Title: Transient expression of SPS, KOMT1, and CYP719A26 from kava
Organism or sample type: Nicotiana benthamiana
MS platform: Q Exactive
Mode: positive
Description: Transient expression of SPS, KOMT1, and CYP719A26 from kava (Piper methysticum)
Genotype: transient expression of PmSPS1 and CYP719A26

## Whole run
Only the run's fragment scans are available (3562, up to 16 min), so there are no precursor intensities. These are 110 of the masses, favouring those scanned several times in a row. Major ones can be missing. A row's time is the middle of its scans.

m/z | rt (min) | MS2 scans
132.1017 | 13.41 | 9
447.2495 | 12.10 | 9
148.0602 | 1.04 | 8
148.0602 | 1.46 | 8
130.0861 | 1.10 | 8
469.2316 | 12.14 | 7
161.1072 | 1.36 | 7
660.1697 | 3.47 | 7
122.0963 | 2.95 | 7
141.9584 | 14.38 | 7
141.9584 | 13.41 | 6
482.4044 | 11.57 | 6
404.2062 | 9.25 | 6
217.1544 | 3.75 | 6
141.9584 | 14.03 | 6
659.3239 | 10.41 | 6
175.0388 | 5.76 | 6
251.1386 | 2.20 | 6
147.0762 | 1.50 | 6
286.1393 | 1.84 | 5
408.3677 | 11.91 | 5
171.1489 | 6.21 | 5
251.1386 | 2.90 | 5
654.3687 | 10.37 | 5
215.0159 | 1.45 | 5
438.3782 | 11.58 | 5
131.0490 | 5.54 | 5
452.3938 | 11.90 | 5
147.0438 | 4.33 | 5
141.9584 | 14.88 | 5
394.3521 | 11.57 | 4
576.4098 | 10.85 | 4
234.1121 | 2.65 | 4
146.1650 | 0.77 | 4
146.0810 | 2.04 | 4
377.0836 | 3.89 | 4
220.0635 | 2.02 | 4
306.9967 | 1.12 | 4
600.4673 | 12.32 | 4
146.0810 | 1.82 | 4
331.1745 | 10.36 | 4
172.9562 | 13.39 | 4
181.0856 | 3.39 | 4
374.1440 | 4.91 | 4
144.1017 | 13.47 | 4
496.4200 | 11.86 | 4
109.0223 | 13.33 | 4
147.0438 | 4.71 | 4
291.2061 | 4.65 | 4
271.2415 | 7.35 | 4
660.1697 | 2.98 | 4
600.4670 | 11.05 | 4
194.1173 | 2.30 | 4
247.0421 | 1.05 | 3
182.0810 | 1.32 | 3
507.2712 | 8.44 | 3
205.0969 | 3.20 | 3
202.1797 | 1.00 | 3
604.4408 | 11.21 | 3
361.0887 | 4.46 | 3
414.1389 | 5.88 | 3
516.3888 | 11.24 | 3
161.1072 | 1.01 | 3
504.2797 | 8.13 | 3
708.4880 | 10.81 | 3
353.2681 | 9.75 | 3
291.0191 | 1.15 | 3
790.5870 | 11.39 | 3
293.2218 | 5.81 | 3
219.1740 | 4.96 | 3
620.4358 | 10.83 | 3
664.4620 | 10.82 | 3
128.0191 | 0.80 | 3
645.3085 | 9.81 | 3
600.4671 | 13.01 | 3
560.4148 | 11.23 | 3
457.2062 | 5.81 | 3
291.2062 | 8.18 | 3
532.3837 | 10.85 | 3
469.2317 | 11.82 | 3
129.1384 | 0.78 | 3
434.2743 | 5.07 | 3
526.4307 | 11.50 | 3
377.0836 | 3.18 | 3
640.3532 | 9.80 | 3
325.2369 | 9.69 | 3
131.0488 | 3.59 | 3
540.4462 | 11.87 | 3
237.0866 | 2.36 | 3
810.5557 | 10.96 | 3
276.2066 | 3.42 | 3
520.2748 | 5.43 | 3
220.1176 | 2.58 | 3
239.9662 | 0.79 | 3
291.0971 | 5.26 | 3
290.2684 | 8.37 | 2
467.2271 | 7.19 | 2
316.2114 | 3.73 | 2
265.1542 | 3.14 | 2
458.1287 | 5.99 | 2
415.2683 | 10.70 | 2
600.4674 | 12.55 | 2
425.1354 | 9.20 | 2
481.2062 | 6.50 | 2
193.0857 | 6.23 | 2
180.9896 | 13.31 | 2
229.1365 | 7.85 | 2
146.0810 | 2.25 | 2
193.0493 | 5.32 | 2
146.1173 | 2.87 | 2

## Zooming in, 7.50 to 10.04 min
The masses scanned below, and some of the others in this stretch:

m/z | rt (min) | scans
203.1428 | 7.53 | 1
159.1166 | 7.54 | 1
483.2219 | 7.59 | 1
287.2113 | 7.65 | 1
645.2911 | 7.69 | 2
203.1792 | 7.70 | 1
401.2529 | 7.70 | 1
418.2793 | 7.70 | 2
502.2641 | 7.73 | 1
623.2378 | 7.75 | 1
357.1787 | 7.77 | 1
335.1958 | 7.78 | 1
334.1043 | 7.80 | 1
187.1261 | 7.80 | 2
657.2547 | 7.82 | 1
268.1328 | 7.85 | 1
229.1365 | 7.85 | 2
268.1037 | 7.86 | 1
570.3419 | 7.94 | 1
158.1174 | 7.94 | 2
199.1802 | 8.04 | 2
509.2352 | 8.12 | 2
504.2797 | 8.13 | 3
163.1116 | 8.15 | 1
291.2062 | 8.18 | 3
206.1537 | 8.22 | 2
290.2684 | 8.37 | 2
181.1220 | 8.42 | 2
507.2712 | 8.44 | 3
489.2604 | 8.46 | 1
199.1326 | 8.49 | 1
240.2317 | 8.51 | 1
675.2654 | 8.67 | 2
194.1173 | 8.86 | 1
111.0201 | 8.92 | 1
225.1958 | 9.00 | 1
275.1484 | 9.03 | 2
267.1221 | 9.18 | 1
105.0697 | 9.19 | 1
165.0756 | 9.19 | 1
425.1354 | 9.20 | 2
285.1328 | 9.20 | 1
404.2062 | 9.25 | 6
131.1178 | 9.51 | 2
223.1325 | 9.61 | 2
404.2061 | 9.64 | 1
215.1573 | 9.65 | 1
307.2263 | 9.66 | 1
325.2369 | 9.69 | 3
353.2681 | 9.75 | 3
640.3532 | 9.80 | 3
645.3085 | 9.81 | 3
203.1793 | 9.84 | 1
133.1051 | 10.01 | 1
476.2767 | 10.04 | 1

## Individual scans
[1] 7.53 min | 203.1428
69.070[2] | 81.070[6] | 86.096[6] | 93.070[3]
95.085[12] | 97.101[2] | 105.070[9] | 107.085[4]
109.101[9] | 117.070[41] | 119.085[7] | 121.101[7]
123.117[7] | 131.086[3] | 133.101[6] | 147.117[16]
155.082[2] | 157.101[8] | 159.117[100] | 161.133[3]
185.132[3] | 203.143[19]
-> Ion formula C14H19O+; adduct and structure open. (p = 1.00).
Fragment ions:
- 81.070 C6H9+
- 95.085 C7H11+
- 105.070 C8H9+ (C6H10O lost)
- 107.085 C8H11+ (C6H8O lost)
- 109.101 C8H13+ (C6H6O lost)
- 117.070 C9H9+ (C5H10O lost)
- 119.085 C9H11+ (C5H8O lost)
- 121.101 C9H13+ (C5H6O lost)
- 123.117 C9H15+ (C5H4O lost)
- 133.101 C10H13+ (C4H6O lost)
- 147.117 C11H15+ (C3H4O lost)
- 157.101 C12H13+ (C2H6O lost)
- 159.117 C12H15+ (C2H4O lost)
- 203.143 C14H19O+ precursor
Structure candidates, most likely first:
- 5-(4-propan-2-ylphenyl)pentanoic acid, CC(C)c1ccc(CCCCC(=O)O)cc1 as [M+H-H2O]+ (0.35)
- 3-(3-methyl-2,3-dihydro-1H-inden-5-yl)butanal, CC(CC=O)c1ccc2c(c1)C(C)CC2 as [M+H]+ (0.07)
- 3-[4-(2-hydroxy-2-methylpropyl)phenyl]butanal, CC(CC=O)c1ccc(CC(C)(C)O)cc1 as [M+H-H2O]+ (0.06)
- not listed (0.52)

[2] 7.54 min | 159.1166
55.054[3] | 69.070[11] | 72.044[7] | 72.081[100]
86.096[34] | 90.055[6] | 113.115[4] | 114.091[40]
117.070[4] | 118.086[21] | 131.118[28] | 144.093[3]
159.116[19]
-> Not annotated.

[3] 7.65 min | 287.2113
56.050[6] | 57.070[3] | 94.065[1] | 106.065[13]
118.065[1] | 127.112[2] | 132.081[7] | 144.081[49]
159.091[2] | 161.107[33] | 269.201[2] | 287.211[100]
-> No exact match. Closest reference: Trp-C8:0, CCCCCCCC(=O)NC(Cc1c[nH]c2ccccc12)C(=O)O ([M+H]+ 331.2016), shifted by -43.9898 (-CO2). Likely C18H26N2O, observed as [M+H]+. The link is tentative.
Fragment ions:
- 118.065 C8H8N+
- 127.112 C8H15O+
- 132.081 C9H10N+
- 144.081 C10H10N+
- 159.091 C10H11N2+
- 161.107 C10H13N2+
- 269.201 C18H25N2+ (H2O lost)
- 287.211 C18H27N2O+ precursor

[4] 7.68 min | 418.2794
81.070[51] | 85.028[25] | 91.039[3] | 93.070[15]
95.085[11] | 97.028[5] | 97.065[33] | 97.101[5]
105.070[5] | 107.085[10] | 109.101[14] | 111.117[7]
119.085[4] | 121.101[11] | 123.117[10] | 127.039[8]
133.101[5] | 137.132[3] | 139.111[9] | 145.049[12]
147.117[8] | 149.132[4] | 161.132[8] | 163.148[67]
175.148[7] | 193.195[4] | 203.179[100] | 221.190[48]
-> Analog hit: 2-[(2E)-4-hydroxy-3,7-dimethylocta-2,6-dienoxy]-6-(hydroxymethyl)oxane-3,4,5-triol | CC(C)=CCC(O)C(C)=CCOC1OC(CO)C(O)C(O)C1O | [M+NH4]+ | delta +68.0626 | +C5H8. So [M+NH4]+ of C21H36O7. The formula is firmer than the structure.
Fragment ions:
- 81.070 C6H9+
- 85.028 C4H5O2+
- 91.039 C3H7O3+
- 93.070 C7H9+
- 95.085 C7H11+
- 97.028 C5H5O2+
- 97.065 C6H9O+
- 105.070 C8H9+
- 107.085 C8H11+
- 109.101 C8H13+
- 111.117 C8H15+
- 119.085 C9H11+
- 121.101 C9H13+
- 123.117 C9H15+
- 127.039 C6H7O3+
- 137.132 C10H17+
- 139.111 C9H15O+
- 145.049 C6H9O4+
- 147.117 C11H15+
- 149.132 C11H17+
- 161.132 C12H17+
- 163.148 C12H19+
- 175.148 C13H19+
- 203.179 C15H23+
- 221.190 C15H25O+

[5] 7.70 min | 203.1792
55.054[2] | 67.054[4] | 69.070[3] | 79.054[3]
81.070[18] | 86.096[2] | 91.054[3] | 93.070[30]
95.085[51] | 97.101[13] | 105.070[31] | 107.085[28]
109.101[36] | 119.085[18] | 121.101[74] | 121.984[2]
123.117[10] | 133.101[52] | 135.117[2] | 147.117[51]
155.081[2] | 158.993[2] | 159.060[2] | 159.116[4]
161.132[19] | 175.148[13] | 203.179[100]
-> Ion formula C15H23+; adduct and structure open. (p = 1.00).
Fragment ions:
- 67.054 C5H7+
- 69.070 C5H9+
- 81.070 C6H9+
- 91.054 C7H7+
- 93.070 C7H9+
- 95.085 C7H11+
- 97.101 C7H13+
- 105.070 C8H9+ (C7H14 lost)
- 107.085 C8H11+ (C7H12 lost)
- 109.101 C8H13+ (C7H10 lost)
- 119.085 C9H11+ (C6H12 lost)
- 121.101 C9H13+ (C6H10 lost)
- 123.117 C9H15+ (C6H8 lost)
- 133.101 C10H13+ (C5H10 lost)
- 147.117 C11H15+ (C4H8 lost)
- 159.116 C12H15+ (C3H8 lost)
- 161.132 C12H17+ (C3H6 lost)
- 175.148 C13H19+ (C2H4 lost)
- 203.179 C15H23+ precursor

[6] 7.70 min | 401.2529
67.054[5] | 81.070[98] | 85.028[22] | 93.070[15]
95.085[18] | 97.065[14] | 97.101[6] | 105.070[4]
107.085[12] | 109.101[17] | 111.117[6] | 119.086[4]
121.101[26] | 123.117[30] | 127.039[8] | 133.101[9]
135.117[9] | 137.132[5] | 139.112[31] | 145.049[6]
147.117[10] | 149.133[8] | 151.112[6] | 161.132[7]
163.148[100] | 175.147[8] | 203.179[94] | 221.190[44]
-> Comes out with scan 4, and the two masses fit one molecule, C21H36O7, as [M+NH4]+ there and [M+H]+ here. So this ion is probably C21H37O7+.
Fragment ions:
- 81.070 C6H9+
- 85.028 C4H5O2+
- 93.070 C7H9+
- 95.085 C7H11+
- 97.065 C6H9O+
- 105.070 C8H9+
- 107.085 C8H11+
- 109.101 C8H13+
- 111.117 C8H15+
- 119.086 C9H11+
- 121.101 C9H13+
- 123.117 C9H15+
- 127.039 C6H7O3+
- 133.101 C10H13+
- 135.117 C10H15+
- 137.132 C10H17+
- 139.112 C9H15O+
- 145.049 C6H9O4+
- 147.117 C11H15+
- 149.133 C11H17+
- 151.112 C10H15O+
- 161.132 C12H17+
- 163.148 C12H19+
- 175.147 C13H19+
- 203.179 C15H23+
- 221.190 C15H25O+

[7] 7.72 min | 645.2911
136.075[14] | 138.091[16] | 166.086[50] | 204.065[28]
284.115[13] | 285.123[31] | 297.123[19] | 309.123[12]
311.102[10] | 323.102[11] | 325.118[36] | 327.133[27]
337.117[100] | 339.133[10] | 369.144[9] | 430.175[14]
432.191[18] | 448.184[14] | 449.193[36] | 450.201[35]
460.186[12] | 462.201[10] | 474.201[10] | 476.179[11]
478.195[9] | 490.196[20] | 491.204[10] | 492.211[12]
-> C35H41N4O8+; most likely C35H40N4O8 as [M+H]+. No structure assigned. (p = 0.98). Likely class: Tetrapyrroles and derivatives.
Fragment ions:
- 136.075 C8H10NO+
- 138.091 C8H12NO+
- 166.086 C9H12NO2+
- 204.065 C11H10NO3+
- 284.115 C16H16N2O3+•
- 285.123 C16H17N2O3+
- 297.123 C17H17N2O3+
- 309.123 C18H17N2O3+
- 311.102 C17H15N2O4+
- 323.102 C18H15N2O4+
- 325.118 C18H17N2O4+
- 327.133 C18H19N2O4+
- 337.117 C19H17N2O4+
- 339.133 C19H19N2O4+
- 369.144 C20H21N2O5+
- 430.175 C25H24N3O4+
- 432.191 C25H26N3O4+
- 448.184 C22H28N2O8+•
- 449.193 C25H27N3O5+•
- 450.201 C25H28N3O5+
- 460.186 C26H26N3O5+
- 462.201 C26H28N3O5+
- 474.201 C27H28N3O5+
- 478.195 C26H28N3O6+
- 490.196 C27H28N3O6+
- 491.204 C27H29N3O6+•
- 492.211 C27H30N3O6+
Structure candidates for C35H40N4O8 [M+H]+, most likely first:
- C=CC1=C(C)C(Cc2[nH]c(C3c4[nH]c(Cc5[nH]c(C=O)c(C)c5CCO)c(C)c4C(=O)C3C(=O)OC)c(CCC(=O)O)c2C)NC1=O (0.48)
- not listed (0.52)

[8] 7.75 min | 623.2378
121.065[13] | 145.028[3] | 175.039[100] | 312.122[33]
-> Best ion formula, uncertain: C36H35N2O8+. This ion alone may not settle the call. (p = 0.60).
Fragment ions:
- 121.065 C8H9O+
- 175.039 C10H7O3+
- 312.122 C18H18NO4+

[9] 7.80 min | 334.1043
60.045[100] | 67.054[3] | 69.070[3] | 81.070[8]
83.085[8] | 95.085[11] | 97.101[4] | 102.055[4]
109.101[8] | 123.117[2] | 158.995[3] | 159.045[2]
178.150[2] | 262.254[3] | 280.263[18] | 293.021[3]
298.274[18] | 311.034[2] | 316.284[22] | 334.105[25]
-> [M+Na]+ of C18H17NO4; best candidate, uncertain: O=C(C=Cc1ccc2c(c1)OCO2)NCCc1ccc(O)cc1. (p = 0.66). Likely class: Cinnamic acids and derivatives. This ion alone may not settle the call.
Fragment ions:
- 60.045 C2H6NO+
- 81.070 C6H9+
- 83.085 C6H11+
- 95.085 C7H11+
- 109.101 C8H13+
- 334.105 C18H17NNaO4+ precursor

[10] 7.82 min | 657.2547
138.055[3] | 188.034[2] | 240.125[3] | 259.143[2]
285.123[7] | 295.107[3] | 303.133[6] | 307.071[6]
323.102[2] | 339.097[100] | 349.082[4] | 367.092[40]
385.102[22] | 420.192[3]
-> Best ion formula, uncertain: C35H37N4O9+. (p = 0.77). Likely class: Tetrapyrroles and derivatives.
Fragment ions:
- 285.123 C16H17N2O3+
- 303.133 C16H19N2O4+
- 307.071 C17H11N2O4+
- 339.097 C18H15N2O5+
- 367.092 C19H15N2O6+
- 385.102 C19H17N2O7+

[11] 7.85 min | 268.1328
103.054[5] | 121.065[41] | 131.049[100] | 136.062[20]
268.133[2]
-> Ion formula C17H18NO2+; adduct and structure open. (p = 1.00). Likely class: Cinnamic acids and derivatives.
Fragment ions:
- 103.054 C8H7+
- 121.065 C8H9O+
- 131.049 C9H7O+
- 268.133 C17H18NO2+ precursor

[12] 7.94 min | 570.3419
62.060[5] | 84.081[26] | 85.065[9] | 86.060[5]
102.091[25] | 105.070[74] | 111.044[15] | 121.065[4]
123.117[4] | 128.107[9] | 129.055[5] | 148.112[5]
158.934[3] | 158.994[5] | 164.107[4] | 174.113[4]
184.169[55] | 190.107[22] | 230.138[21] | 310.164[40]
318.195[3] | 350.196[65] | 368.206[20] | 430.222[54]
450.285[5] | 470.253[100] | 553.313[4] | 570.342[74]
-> The ion is best explained as C33H48NO7+.
Fragment ions:
- 62.060 C2H8NO+
- 84.081 C5H10N+
- 85.065 C5H9O+
- 86.060 C4H8NO+
- 102.091 C5H12NO+
- 105.070 C8H9+
- 111.044 C6H7O2+
- 121.065 C8H9O+
- 128.107 C7H14NO+
- 129.055 C6H9O3+
- 148.112 C10H14N+
- 184.169 C11H22NO+
- 190.107 C8H16NO4+
- 230.138 C11H20NO4+
- 310.164 C16H24NO5+
- 350.196 C19H28NO5+
- 368.206 C19H30NO6+
- 430.222 C24H32NO6+
- 450.285 C25H40NO6+
- 470.253 C27H36NO6+
- 570.342 C33H48NO7+ precursor

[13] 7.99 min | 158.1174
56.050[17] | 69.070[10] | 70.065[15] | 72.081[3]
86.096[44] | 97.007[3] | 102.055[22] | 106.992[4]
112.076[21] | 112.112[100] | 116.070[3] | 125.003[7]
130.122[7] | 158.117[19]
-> C8H16NO2+; most likely C8H15NO2 as [M+H]+. No structure assigned. (p = 0.86).
Fragment ions:
- 56.050 C3H6N+
- 69.070 C5H9+ (C3H7NO2 lost)
- 70.065 C4H8N+ (C4H8O2 lost)
- 86.096 C5H12N+ (C3H4O2 lost)
- 102.055 C4H8NO2+ (C4H8 lost)
- 112.076 C6H10NO+ (C2H6O lost)
- 112.112 C7H14N+ (CH2O2 lost)
- 130.122 C7H16NO+ (CO lost)
- 158.117 C8H16NO2+ precursor
Structure candidates for C8H15NO2 [M+H]+, most likely first:
- 2-(ethenylamino)-4-methylpentanoic acid, C=CNC(CC(C)C)C(=O)O (0.06)
- 2-methyl-4-(2-methylpropyl)-1,3-oxazolidin-5-one, CC(C)CC1NC(C)OC1=O (0.04)
- not listed (0.90)

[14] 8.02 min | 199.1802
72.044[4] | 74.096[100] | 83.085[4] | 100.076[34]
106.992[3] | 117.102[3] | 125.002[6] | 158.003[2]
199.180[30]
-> C11H23N2O+; most likely C11H22N2O as [M+H]+. No structure assigned. (p = 0.95). Likely class: Organic carbonic acids and derivatives.
Fragment ions:
- 72.044 C3H6NO+
- 74.096 C4H12N+
- 83.085 C6H11+
- 100.076 C5H10NO+ (C6H13N lost)
- 199.180 C11H23N2O+ precursor
Structure candidates for C11H22N2O [M+H]+, most likely first:
- 3-cyclohexyl-1,1-diethylurea, CCN(CC)C(=O)NC1CCCCC1 (0.20)
- not listed (0.80)

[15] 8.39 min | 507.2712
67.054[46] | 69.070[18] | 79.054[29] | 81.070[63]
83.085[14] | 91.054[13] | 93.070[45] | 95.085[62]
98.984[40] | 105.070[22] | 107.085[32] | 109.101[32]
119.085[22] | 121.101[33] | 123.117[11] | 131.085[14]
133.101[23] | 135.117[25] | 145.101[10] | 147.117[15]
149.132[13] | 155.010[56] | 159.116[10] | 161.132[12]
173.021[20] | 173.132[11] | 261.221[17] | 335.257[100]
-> Lipid LPG 18:3 (C24H43O9P, [M+H]+); chains and positions are not fixed. (p = 0.90).
Fragment ions:
- 67.054 C5H7+
- 69.070 C5H9+
- 79.054 C6H7+
- 81.070 C6H9+
- 83.085 C6H11+
- 91.054 C7H7+
- 93.070 C7H9+
- 95.085 C7H11+
- 98.984 H4O4P+
- 105.070 C8H9+
- 107.085 C8H11+
- 109.101 C8H13+
- 119.085 C9H11+
- 121.101 C9H13+
- 123.117 C9H15+
- 131.085 C10H11+
- 133.101 C10H13+
- 135.117 C10H15+
- 145.101 C11H13+
- 147.117 C11H15+
- 149.132 C11H17+
- 155.010 C3H8O5P+
- 159.116 C12H15+
- 161.132 C12H17+
- 173.021 C3H10O6P+
- 173.132 C13H17+
- 261.221 C18H29O+
- 335.257 C21H35O3+

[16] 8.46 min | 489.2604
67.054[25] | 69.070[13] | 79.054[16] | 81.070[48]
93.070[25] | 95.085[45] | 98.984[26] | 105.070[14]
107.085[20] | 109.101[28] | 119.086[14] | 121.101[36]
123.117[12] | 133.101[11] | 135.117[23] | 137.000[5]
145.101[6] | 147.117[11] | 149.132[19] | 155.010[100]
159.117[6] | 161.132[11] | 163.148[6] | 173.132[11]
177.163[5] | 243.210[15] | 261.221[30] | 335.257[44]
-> Comes out with scan 15, and the two masses fit one molecule, C24H43O9P, as [M+H]+ there and [M+H-H2O]+ here. So this ion is probably C24H42O8P+.
Fragment ions:
- 67.054 C5H7+
- 69.070 C5H9+
- 79.054 C6H7+
- 81.070 C6H9+
- 93.070 C7H9+
- 95.085 C7H11+
- 98.984 H4O4P+
- 105.070 C8H9+
- 107.085 C8H11+
- 109.101 C8H13+
- 119.086 C9H11+
- 121.101 C9H13+
- 123.117 C9H15+
- 133.101 C10H13+
- 135.117 C10H15+
- 137.000 C3H6O4P+
- 145.101 C11H13+
- 147.117 C11H15+
- 149.132 C11H17+
- 155.010 C3H8O5P+
- 159.117 C12H15+
- 161.132 C12H17+
- 163.148 C12H19+
- 173.132 C13H17+
- 177.163 C13H21+
- 243.210 C18H27+
- 261.221 C18H29O+
- 335.257 C21H35O3+

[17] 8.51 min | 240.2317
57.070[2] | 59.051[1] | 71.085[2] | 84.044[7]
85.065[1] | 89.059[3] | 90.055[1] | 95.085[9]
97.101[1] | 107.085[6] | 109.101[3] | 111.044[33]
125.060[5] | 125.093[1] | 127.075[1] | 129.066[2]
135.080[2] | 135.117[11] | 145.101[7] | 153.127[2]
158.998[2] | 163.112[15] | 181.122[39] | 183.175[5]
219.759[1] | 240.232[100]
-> Best ion formula, uncertain: C15H30NO+. This spectrum alone may not be enough to confirm it.

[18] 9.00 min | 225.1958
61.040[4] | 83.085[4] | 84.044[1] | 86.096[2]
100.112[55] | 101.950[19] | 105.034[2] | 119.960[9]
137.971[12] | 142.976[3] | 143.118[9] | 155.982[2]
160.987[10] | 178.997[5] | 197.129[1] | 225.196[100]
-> Likely Dicyclohexylurea, O=C(NC1CCCCC1)NC1CCCCC1 (C13H24N2O, [M+H]+). (p = 0.85). Likely class: Organic carbonic acids and derivatives.
Fragment ions:
- 83.085 C6H11+
- 100.112 C6H14N+
- 143.118 C7H15N2O+ (C6H10 lost)
- 225.196 C13H25N2O+ precursor
Structure candidates for C13H24N2O [M+H]+, most likely first:
- Dicyclohexylurea, O=C(NC1CCCCC1)NC1CCCCC1 (0.85)
- not listed (0.15)

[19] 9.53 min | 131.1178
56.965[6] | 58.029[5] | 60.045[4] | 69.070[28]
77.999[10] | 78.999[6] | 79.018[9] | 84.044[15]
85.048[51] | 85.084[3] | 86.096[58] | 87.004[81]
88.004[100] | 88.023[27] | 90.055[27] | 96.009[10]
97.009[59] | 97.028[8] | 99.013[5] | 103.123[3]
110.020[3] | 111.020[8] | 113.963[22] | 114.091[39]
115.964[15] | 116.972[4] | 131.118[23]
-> C6H15N2O+; most likely C6H14N2O as [M+H]+. No structure assigned. Much of the strong signal is not assigned to this ion.

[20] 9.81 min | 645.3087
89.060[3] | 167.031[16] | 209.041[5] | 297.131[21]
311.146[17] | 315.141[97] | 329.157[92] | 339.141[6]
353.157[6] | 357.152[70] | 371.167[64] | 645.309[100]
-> Tentatively CCC(C)CCCC(=O)OC1C(OC2(CO)OC(COC(C)=O)C(O)C2O)OC(CO)C(O)C1OC(=O)CCCC(C)C or a related isomer (C29H50O14, [M+Na]+). (p = 0.52). Likely class: Saccharolipids.
Fragment ions:
- 167.031 C6H8NaO4+
- 209.041 C8H10NaO5+
- 297.131 C13H22NaO6+
- 311.146 C14H24NaO6+
- 315.141 C13H24NaO7+
- 329.157 C14H26NaO7+
- 339.141 C15H24NaO7+
- 353.157 C16H26NaO7+
- 357.152 C15H26NaO8+
- 371.167 C16H28NaO8+
- 645.309 C29H50NaO14+ precursor
Structure candidates for C29H50O14 [M+Na]+, most likely first:
- CCC(C)CCCC(=O)OC1C(OC2(CO)OC(COC(C)=O)C(O)C2O)OC(CO)C(O)C1OC(=O)CCCC(C)C (0.17)
- not listed (0.83)

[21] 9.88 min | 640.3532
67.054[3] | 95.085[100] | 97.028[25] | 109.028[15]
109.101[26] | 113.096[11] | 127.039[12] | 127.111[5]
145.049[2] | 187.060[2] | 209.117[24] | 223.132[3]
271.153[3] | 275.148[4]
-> Appears at about the same time as scan 20, and together they fit one molecule, C29H50O14, as [M+Na]+ there and [M+NH4]+ here. Tentatively CCC(C)CCCC(=O)OC1C(OC2(CO)OC(COC(C)=O)C(O)C2O)OC(CO)C(O)C1OC(=O)CCCC(C)C or a related isomer (C29H50O14, [M+NH4]+). (p = 0.52). Likely class: Saccharolipids.
Fragment ions:
- 95.085 C7H11+
- 97.028 C5H5O2+
- 109.028 C6H5O2+
- 109.101 C8H13+
- 113.096 C7H13O+
- 127.039 C6H7O3+
- 127.111 C8H15O+
- 209.117 C12H17O3+
- 275.148 C13H23O6+

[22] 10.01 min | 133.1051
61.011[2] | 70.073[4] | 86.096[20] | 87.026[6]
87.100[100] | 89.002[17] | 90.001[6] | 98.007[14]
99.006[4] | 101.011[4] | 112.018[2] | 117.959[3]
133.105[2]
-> Best ion formula, uncertain: C6H14NO2+. What was isolated is the M+1 isotope of that ion.

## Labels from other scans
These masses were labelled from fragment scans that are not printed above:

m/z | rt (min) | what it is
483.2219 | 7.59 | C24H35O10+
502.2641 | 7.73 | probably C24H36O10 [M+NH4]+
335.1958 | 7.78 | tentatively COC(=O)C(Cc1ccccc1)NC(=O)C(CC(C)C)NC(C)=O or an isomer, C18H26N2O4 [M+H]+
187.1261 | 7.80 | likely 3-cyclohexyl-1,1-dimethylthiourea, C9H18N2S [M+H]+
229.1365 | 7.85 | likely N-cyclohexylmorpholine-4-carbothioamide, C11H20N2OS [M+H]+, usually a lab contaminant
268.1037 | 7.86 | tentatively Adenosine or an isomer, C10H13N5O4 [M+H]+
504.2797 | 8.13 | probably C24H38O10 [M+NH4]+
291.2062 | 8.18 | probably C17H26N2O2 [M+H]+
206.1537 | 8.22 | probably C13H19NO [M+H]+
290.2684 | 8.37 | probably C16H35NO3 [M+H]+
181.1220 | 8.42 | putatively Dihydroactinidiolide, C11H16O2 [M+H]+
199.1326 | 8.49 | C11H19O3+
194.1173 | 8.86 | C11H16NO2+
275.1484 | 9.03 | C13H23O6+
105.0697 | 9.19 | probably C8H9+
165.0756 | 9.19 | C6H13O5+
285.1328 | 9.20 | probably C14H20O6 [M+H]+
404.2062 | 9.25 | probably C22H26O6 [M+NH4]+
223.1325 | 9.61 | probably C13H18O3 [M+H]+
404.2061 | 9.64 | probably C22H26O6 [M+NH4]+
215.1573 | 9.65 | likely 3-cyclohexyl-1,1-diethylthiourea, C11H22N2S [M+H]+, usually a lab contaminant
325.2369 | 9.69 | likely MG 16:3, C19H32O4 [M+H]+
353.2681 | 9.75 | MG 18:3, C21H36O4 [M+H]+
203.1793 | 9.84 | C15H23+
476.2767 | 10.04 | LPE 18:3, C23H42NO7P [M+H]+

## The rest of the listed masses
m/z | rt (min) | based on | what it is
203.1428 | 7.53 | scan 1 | C14H19O+
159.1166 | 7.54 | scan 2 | unknown
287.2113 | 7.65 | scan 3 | probably C18H26N2O [M+H]+
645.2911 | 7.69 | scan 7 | probably C35H40N4O8 [M+H]+
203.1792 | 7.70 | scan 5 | C15H23+
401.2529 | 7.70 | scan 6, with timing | probably [M+H]+ of the molecule that gives 418.2793 (C21H36O7)
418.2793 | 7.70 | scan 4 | probably C21H36O7 [M+NH4]+
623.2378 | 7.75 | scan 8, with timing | probably [2M+H]+ of the molecule that gives 334.1043 (tentatively O=C(C=Cc1ccc2c(c1)OCO2)NCCc1ccc(O)cc1)
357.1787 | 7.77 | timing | probably [M+Na]+ of the molecule that gives 335.1958 (tentatively COC(=O)C(Cc1ccccc1)NC(=O)C(CC(C)C)NC(C)=O or an isomer)
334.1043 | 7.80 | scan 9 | tentatively O=C(C=Cc1ccc2c(c1)OCO2)NCCc1ccc(O)cc1, C18H17NO4 [M+Na]+
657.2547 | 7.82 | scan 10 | tentatively C35H37N4O9+
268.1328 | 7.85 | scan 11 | C17H18NO2+
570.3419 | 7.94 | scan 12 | C33H48NO7+
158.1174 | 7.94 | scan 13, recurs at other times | probably C8H15NO2 [M+H]+ (perhaps background, or a peak's tail)
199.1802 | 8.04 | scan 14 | probably C11H22N2O [M+H]+
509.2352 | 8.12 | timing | probably [M+Na]+ of the molecule that gives 504.2797 (C24H38O10)
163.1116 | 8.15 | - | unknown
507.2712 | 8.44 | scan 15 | LPG 18:3, C24H43O9P [M+H]+
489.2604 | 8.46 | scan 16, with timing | probably [M+H-H2O]+ of the molecule that gives 507.2712 (LPG 18:3)
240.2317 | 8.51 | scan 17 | tentatively C15H30NO+
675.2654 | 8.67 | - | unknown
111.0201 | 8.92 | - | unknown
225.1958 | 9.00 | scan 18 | likely Dicyclohexylurea, C13H24N2O [M+H]+, usually a lab contaminant
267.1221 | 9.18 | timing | probably [M+H-H2O]+ of the molecule that gives 285.1328 (C14H20O6)
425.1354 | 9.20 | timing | probably [M+K]+ of the molecule that gives 404.2062 (C22H26O6)
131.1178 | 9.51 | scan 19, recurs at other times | probably C6H14N2O [M+H]+ (the spectrum may be mixed) (perhaps background, or a peak's tail)
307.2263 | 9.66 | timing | probably [M+H-H2O]+ of the molecule that gives 325.2369 (likely MG 16:3)
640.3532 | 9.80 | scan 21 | tentatively CCC(C)CCCC(=O)OC1C(OC2(CO)OC(COC(C)=O)C(O)C2O)OC(CO)C(O)C1OC(=O)CCCC(C)C or an isomer, C29H50O14 [M+NH4]+
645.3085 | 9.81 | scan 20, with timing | probably [M+Na]+ of the molecule that gives 640.3532 (C29H50O14)
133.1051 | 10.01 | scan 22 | perhaps an isotope peak of C6H14NO2+

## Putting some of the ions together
- At 7.70 min, 2 masses probably come from one molecule, C21H36O7: 418.2793 [M+NH4]+ and 401.2529 [M+H]+.
- At 7.78 min, 2 masses probably come from one molecule, tentatively COC(=O)C(Cc1ccccc1)NC(=O)C(CC(C)C)NC(C)=O or an isomer (C18H26N2O4): 335.1958 [M+H]+ and 357.1787 [M+Na]+.
- At 7.80 min, 2 masses probably come from one molecule, tentatively O=C(C=Cc1ccc2c(c1)OCO2)NCCc1ccc(O)cc1 (C18H17NO4): 334.1043 [M+Na]+ and 623.2378 [2M+H]+.
- At 8.13 min, 2 masses probably come from one molecule, C24H38O10: 504.2797 [M+NH4]+ and 509.2352 [M+Na]+.
- At 8.44 min, 2 masses probably come from one molecule, LPG 18:3 (C24H43O9P): 507.2712 [M+H]+ and 489.2604 [M+H-H2O]+.
- At 9.20 min, 2 masses probably come from one molecule, C14H20O6: 285.1328 [M+H]+ and 267.1221 [M+H-H2O]+.
- At 9.25 min, 2 masses probably come from one molecule, C22H26O6: 404.2062 [M+NH4]+ and 425.1354 [M+K]+.
- At 9.69 min, 2 masses probably come from one molecule, likely MG 16:3 (C19H32O4): 325.2369 [M+H]+ and 307.2263 [M+H-H2O]+.
- At 9.80 min, 2 masses probably come from one molecule, tentatively CCC(C)CCCC(=O)OC1C(OC2(CO)OC(COC(C)=O)C(O)C2O)OC(CO)C(O)C1OC(=O)CCCC(C)C or an isomer (C29H50O14): 640.3532 [M+NH4]+ and 645.3085 [M+Na]+.